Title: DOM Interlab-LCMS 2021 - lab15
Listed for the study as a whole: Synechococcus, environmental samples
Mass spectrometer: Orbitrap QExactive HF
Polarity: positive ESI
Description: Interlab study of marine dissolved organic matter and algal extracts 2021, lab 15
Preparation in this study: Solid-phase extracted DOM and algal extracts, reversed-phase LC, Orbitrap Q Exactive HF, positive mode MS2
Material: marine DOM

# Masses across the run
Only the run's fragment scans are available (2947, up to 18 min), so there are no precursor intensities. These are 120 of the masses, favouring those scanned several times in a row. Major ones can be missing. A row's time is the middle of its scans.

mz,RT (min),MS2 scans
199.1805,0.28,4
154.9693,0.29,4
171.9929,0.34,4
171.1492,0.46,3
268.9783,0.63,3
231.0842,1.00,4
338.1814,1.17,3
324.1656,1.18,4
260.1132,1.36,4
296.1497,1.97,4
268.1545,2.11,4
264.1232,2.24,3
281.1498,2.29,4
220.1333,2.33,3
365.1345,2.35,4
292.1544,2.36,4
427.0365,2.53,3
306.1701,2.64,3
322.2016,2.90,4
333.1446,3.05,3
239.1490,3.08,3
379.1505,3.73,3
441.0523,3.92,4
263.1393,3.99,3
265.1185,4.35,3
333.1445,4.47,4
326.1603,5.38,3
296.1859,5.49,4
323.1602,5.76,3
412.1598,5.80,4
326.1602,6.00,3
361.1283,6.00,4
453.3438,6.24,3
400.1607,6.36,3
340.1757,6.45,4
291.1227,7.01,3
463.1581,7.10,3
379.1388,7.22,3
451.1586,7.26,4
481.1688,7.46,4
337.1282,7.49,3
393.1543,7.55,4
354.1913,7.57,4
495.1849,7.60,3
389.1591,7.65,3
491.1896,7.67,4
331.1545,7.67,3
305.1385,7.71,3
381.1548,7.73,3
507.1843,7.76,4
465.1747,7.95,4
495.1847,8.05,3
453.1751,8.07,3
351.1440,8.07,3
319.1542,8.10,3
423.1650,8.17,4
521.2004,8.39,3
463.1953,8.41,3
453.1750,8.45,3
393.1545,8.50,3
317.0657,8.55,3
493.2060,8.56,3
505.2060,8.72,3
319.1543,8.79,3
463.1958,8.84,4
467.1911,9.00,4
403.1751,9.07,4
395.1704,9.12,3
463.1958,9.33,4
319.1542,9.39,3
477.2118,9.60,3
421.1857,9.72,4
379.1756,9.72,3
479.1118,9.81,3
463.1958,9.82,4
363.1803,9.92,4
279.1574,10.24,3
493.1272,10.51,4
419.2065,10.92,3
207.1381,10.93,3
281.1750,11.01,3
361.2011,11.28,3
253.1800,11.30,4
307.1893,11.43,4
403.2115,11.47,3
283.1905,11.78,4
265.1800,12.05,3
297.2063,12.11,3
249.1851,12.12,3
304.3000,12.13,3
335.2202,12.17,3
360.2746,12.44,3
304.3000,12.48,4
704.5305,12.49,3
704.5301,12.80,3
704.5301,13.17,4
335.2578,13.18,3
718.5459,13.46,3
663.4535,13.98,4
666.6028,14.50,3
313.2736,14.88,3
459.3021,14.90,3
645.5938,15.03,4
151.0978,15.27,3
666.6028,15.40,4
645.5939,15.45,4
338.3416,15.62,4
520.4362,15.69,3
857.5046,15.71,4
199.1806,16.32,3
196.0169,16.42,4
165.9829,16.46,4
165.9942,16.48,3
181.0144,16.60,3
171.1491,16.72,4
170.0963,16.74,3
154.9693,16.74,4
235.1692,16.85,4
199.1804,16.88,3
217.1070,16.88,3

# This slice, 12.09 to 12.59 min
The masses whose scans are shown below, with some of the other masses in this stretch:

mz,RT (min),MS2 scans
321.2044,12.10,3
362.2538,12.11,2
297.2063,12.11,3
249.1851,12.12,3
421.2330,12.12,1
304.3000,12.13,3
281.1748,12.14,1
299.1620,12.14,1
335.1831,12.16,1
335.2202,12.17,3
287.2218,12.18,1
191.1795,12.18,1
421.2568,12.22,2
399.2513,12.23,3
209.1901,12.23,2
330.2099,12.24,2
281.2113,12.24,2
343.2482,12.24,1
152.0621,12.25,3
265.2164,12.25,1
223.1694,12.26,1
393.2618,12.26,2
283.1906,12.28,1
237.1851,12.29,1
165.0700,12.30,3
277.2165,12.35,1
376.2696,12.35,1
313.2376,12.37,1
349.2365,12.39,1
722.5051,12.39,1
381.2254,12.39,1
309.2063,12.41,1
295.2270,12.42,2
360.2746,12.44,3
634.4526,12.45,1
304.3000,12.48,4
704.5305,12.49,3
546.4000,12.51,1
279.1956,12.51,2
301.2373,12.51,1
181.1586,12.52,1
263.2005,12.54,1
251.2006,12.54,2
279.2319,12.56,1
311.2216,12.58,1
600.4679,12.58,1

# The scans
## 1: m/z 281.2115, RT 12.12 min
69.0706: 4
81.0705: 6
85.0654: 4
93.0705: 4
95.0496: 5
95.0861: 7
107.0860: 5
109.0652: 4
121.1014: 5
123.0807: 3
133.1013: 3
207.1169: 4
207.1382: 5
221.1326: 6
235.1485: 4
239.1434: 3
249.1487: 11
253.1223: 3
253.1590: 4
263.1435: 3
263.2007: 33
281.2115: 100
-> The ion is C17H29O3+.
Annotated peaks:
281.2115 C17H29O3+ (precursor)
263.2007 C17H27O2+ (H2O lost)
207.1382 C13H19O2+ (C4H10O lost)
133.1013 C10H13+
123.0807 C8H11O+
121.1014 C9H13+
109.0652 C7H9O+
107.0860 C8H11+
95.0861 C7H11+
95.0496 C6H7O+
93.0705 C7H9+
85.0654 C5H9O+
81.0705 C6H9+
69.0706 C5H9+

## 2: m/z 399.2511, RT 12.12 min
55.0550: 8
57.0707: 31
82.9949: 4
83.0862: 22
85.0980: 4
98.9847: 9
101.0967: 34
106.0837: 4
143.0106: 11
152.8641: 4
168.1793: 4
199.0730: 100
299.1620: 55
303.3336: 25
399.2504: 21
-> [M+H]+ of C18H39O7P: Tri(butoxyethyl)phosphate, CCCCOCCOP(=O)(OCCOCCCC)OCCOCCCC. Class: Organic phosphoric acids and derivatives.
Annotated peaks:
399.2504 C18H40O7P+ (precursor)
299.1620 C12H28O6P+ from *OP(=O)(OCCOCCCC)OCCOCCCC
199.0730 C6H16O5P+
143.0106 C2H8O5P+
101.0967 C6H13O+ from *CCOCCCC
98.9847 H4O4P+
83.0862 C6H11+
57.0707 C4H9+ from *CCCC
55.0550 C4H7+
Structure candidates for C18H39O7P [M+H]+, most likely first:
Tri(butoxyethyl)phosphate, CCCCOCCOP(=O)(OCCOCCCC)OCCOCCCC 95%
none of these 5%

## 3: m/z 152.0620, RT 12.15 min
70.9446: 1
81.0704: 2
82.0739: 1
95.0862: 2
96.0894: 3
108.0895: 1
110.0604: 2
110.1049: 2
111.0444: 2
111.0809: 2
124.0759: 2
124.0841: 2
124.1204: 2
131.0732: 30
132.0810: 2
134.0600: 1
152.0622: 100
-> Formula: undetermined. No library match.

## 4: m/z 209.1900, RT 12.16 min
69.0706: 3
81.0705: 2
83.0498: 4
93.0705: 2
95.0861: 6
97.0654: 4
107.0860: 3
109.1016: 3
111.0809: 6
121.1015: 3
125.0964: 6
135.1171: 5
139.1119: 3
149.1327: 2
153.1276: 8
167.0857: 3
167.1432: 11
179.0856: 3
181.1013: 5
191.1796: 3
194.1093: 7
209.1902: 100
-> The ion is C14H25O+.
Annotated peaks:
209.1902 C14H25O+ (precursor)
191.1796 C14H23+ (H2O lost)
167.1432 C11H19O+ (C3H6 lost)
153.1276 C10H17O+ (C4H8 lost)
149.1327 C11H17+ (C3H8O lost)
139.1119 C9H15O+ (C5H10 lost)
135.1171 C10H15+ (C4H10O lost)
125.0964 C8H13O+ (C6H12 lost)
121.1015 C9H13+ (C5H12O lost)
111.0809 C7H11O+ (C7H14 lost)
109.1016 C8H13+
107.0860 C8H11+
97.0654 C6H9O+
95.0861 C7H11+
93.0705 C7H9+
83.0498 C5H7O+
81.0705 C6H9+
69.0706 C5H9+

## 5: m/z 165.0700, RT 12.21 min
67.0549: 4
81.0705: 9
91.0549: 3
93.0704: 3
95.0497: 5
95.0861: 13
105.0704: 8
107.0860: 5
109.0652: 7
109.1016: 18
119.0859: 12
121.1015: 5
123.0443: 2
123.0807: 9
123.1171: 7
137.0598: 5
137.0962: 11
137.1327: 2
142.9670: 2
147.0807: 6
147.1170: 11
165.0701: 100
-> Low-mass fragments fit 91.0549 C7H7+. Often a marker: 91.0549 (benzyl or tropylium); isomers are possible. Formula: undetermined. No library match.

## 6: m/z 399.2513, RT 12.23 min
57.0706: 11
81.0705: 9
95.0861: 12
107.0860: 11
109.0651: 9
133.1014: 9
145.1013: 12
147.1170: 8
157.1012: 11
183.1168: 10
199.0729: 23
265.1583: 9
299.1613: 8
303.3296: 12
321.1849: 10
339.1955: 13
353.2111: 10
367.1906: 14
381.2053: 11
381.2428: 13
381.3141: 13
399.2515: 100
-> Tentative composition C23H36NaO4+.
Annotated peaks:
399.2515 C23H36NaO4+ (precursor)
381.2428 C23H34NaO3+ (H2O lost)
353.2111 C21H30NaO3+ (C2H6O lost)
339.1955 C20H28NaO3+ (C3H8O lost)
265.1583 C17H22NaO+
199.0729 C11H12NaO2+
183.1168 C14H15+
157.1012 C12H13+
147.1170 C11H15+
145.1013 C11H13+
133.1014 C10H13+
109.0651 C7H9O+
107.0860 C8H11+
95.0861 C7H11+
81.0705 C6H9+
57.0706 C4H9+

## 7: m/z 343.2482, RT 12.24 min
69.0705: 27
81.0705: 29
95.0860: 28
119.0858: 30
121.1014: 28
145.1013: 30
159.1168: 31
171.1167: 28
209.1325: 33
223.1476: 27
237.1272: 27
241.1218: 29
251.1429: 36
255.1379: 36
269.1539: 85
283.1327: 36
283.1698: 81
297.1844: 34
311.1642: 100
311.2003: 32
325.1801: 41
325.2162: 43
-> Low-mass fragments fit 121.1014 C9H13+, 119.0858 C9H11+, 95.0860 C7H11+, 81.0705 C6H9+, 69.0705 C5H9+. Formula: undetermined. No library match.

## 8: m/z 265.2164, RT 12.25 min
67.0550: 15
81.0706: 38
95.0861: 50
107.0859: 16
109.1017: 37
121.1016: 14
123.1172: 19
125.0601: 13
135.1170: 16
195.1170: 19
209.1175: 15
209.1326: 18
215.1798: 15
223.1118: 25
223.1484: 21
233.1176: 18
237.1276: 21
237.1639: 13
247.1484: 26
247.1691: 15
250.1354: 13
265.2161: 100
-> The ion is C17H29O2+.
Annotated peaks:
265.2161 C17H29O2+ (precursor)
215.1798 C16H23+
135.1170 C10H15+
125.0601 C7H9O2+
123.1172 C9H15+
121.1016 C9H13+
109.1017 C8H13+
107.0859 C8H11+
95.0861 C7H11+
81.0706 C6H9+
67.0550 C5H7+

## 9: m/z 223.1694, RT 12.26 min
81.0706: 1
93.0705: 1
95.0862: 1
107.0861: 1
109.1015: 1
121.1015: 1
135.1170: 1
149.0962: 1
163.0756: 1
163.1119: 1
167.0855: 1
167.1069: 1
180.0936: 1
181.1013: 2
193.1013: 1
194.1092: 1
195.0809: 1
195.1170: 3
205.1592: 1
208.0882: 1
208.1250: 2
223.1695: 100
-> Tentative composition C14H23O2+.

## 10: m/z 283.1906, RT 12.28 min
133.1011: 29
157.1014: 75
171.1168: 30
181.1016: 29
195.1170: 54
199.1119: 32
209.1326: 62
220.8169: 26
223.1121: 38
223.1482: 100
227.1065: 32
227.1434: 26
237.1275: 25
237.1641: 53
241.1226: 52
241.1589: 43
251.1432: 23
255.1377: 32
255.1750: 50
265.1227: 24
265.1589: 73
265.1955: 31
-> Tentative composition C16H27O4+. The call may need more than this one scan.

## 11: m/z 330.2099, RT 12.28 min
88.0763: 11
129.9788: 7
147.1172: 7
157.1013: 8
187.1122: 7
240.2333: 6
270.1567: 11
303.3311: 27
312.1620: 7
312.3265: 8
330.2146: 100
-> Low-mass fragments fit 88.0763 C4H10NO+. Formula: undetermined. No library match.

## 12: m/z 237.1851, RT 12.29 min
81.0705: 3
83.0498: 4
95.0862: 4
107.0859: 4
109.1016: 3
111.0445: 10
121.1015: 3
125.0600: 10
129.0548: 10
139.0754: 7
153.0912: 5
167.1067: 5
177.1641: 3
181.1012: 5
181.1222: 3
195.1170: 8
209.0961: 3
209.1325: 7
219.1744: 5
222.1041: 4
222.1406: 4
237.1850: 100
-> The ion is C15H25O2+.
Annotated peaks:
237.1850 C15H25O2+ (precursor)
219.1744 C15H23O+ (H2O lost)
181.1222 C11H17O2+ (C4H8 lost)
177.1641 C13H21+ (C2H4O2 lost)
167.1067 C10H15O2+ (C5H10 lost)
153.0912 C9H13O2+ (C6H12 lost)
139.0754 C8H11O2+ (C7H14 lost)
125.0600 C7H9O2+
121.1015 C9H13+
111.0445 C6H7O2+
109.1016 C8H13+
107.0859 C8H11+
95.0862 C7H11+
83.0498 C5H7O+
81.0705 C6H9+

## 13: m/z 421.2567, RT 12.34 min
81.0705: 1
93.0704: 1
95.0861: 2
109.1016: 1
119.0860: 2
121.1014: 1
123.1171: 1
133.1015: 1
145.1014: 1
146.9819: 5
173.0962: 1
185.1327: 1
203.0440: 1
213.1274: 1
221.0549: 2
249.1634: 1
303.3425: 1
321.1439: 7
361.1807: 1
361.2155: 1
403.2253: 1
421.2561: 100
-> Low-mass fragments fit 145.1014 C11H13+, 133.1015 C10H13+, 123.1171 C9H15+, 121.1014 C9H13+, 119.0860 C9H11+, 109.1016 C8H13+, 95.0861 C7H11+, 93.0704 C7H9+, 81.0705 C6H9+. Formula: undetermined. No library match.

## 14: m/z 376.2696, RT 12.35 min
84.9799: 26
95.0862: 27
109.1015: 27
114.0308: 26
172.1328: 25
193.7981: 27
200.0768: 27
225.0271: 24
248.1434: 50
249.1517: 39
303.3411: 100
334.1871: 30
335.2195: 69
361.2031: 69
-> Low-mass fragments fit 109.1015 C8H13+, 95.0862 C7H11+. Formula: undetermined. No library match.

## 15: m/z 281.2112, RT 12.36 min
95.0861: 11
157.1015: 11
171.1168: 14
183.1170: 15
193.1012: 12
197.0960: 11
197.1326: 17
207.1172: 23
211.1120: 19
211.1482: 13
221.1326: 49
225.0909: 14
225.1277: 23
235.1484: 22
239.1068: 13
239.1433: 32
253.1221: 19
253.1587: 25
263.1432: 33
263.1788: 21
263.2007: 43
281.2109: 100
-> The ion is C17H29O3+.

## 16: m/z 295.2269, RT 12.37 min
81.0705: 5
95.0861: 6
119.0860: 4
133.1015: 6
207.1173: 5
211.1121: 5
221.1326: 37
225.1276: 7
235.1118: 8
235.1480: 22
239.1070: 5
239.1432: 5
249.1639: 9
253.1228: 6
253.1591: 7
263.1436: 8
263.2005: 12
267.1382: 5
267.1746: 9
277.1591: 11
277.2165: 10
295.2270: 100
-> Tentative composition C18H31O3+.

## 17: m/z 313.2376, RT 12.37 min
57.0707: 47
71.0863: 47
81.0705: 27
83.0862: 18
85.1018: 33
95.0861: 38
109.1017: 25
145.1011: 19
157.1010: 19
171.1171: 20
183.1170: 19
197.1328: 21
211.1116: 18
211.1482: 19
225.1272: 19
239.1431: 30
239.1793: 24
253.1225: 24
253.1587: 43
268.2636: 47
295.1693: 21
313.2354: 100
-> Tentative composition C18H33O4+.
Annotated peaks:
313.2354 C18H33O4+ (precursor)
211.1482 C16H19+
197.1328 C15H17+
171.1171 C13H15+
157.1010 C12H13+
145.1011 C11H13+
109.1017 C8H13+
95.0861 C7H11+
85.1018 C6H13+
83.0862 C6H11+
81.0705 C6H9+
71.0863 C5H11+
57.0707 C4H9+

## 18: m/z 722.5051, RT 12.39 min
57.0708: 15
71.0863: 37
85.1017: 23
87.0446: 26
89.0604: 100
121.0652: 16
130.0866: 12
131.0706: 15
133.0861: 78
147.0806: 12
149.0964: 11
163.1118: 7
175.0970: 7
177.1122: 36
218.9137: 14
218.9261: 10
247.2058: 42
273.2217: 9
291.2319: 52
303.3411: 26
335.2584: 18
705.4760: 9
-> Tentatively CCCCCCCCCc1ccc(OCCOCCOCCOCCOCCOCCOCCOCCOCCOCCOCCO)cc1 or a related isomer (C37H68O12, [M+NH4]+). Class: Phenol ethers.
Annotated peaks:
335.2584 C21H35O3+
291.2319 C19H31O2+
273.2217 C19H29O+
247.2058 C17H27O+
177.1122 C8H17O4+
175.0970 C8H15O4+
163.1118 C11H15O+
149.0964 C10H13O+
147.0806 C10H11O+
133.0861 C6H13O3+
131.0706 C6H11O3+
121.0652 C8H9O+
89.0604 C4H9O2+
87.0446 C4H7O2+
85.1017 C6H13+
71.0863 C5H11+
57.0708 C4H9+
Structure candidates for C37H68O12 [M+NH4]+, most likely first:
CCCCCCCCCc1ccc(OCCOCCOCCOCCOCCOCCOCCOCCOCCOCCOCCO)cc1 37%
CCCCCCC(C)(C)c1ccc(OCCOCCOCCOCCOCCOCCOCCOCCOCCOCCOCCO)cc1 11%
CCC(C)CCC(CC)c1ccc(OCCOCCOCCOCCOCCOCCOCCOCCOCCOCCOCCO)cc1 6%
none of these 46%

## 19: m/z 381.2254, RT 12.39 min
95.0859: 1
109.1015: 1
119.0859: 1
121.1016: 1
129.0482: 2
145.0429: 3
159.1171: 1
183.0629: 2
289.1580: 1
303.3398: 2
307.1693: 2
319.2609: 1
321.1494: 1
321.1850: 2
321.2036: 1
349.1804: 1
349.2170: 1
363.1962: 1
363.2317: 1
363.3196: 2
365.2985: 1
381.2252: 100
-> Tentative composition C19H34NaO6+. This ion alone may not settle the call.

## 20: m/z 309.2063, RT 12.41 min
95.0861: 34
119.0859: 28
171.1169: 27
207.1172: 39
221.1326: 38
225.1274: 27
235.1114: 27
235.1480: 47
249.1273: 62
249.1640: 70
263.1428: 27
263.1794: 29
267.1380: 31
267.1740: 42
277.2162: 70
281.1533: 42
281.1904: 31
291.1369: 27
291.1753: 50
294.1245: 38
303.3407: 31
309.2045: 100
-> Tentative composition C18H29O4+. The call may need more than this one scan.

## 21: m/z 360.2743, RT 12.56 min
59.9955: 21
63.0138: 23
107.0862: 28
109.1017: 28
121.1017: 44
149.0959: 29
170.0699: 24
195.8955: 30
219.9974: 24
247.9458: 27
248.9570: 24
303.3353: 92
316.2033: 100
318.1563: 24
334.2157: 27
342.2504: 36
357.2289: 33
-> Low-mass fragments fit 121.1017 C9H13+, 109.1017 C8H13+, 107.0862 C8H11+. Formula: undetermined. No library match.

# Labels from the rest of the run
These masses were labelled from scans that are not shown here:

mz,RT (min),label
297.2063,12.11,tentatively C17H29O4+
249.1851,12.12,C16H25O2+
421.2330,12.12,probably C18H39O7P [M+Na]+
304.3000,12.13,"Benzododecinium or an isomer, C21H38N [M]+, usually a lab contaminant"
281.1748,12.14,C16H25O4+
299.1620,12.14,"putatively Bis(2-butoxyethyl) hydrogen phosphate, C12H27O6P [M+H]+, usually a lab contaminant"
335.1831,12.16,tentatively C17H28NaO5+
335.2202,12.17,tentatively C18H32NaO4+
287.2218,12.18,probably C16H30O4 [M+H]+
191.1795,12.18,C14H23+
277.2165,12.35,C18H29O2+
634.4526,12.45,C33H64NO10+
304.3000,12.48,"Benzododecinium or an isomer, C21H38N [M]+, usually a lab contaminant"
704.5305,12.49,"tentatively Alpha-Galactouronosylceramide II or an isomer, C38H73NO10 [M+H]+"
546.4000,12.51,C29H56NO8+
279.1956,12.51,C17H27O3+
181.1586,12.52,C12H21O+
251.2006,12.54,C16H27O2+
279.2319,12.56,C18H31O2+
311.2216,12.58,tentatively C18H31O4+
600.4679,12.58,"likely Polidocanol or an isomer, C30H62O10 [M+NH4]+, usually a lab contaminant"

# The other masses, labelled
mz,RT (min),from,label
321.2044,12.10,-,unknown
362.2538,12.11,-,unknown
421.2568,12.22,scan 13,unknown
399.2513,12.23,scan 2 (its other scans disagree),"Tri(butoxyethyl)phosphate, C18H39O7P [M+H]+, usually a lab contaminant"
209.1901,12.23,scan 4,C14H25O+
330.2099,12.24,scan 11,unknown
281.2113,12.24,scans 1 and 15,C17H29O3+
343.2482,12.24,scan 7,unknown
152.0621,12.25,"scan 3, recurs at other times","unknown (perhaps background, or a peak's tail)"
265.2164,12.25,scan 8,C17H29O2+
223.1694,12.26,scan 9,tentatively C14H23O2+
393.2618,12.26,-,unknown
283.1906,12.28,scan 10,tentatively C16H27O4+
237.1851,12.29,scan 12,C15H25O2+
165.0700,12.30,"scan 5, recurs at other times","unknown (perhaps background, or a peak's tail)"
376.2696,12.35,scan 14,unknown
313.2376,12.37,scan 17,tentatively C18H33O4+
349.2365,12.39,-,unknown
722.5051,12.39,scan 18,"tentatively CCCCCCCCCc1ccc(OCCOCCOCCOCCOCCOCCOCCOCCOCCOCCOCCO)cc1 or an isomer, C37H68O12 [M+NH4]+, usually a lab contaminant"
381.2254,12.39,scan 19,tentatively C19H34NaO6+
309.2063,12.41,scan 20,tentatively C18H29O4+
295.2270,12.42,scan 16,tentatively C18H31O3+
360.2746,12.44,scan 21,unknown
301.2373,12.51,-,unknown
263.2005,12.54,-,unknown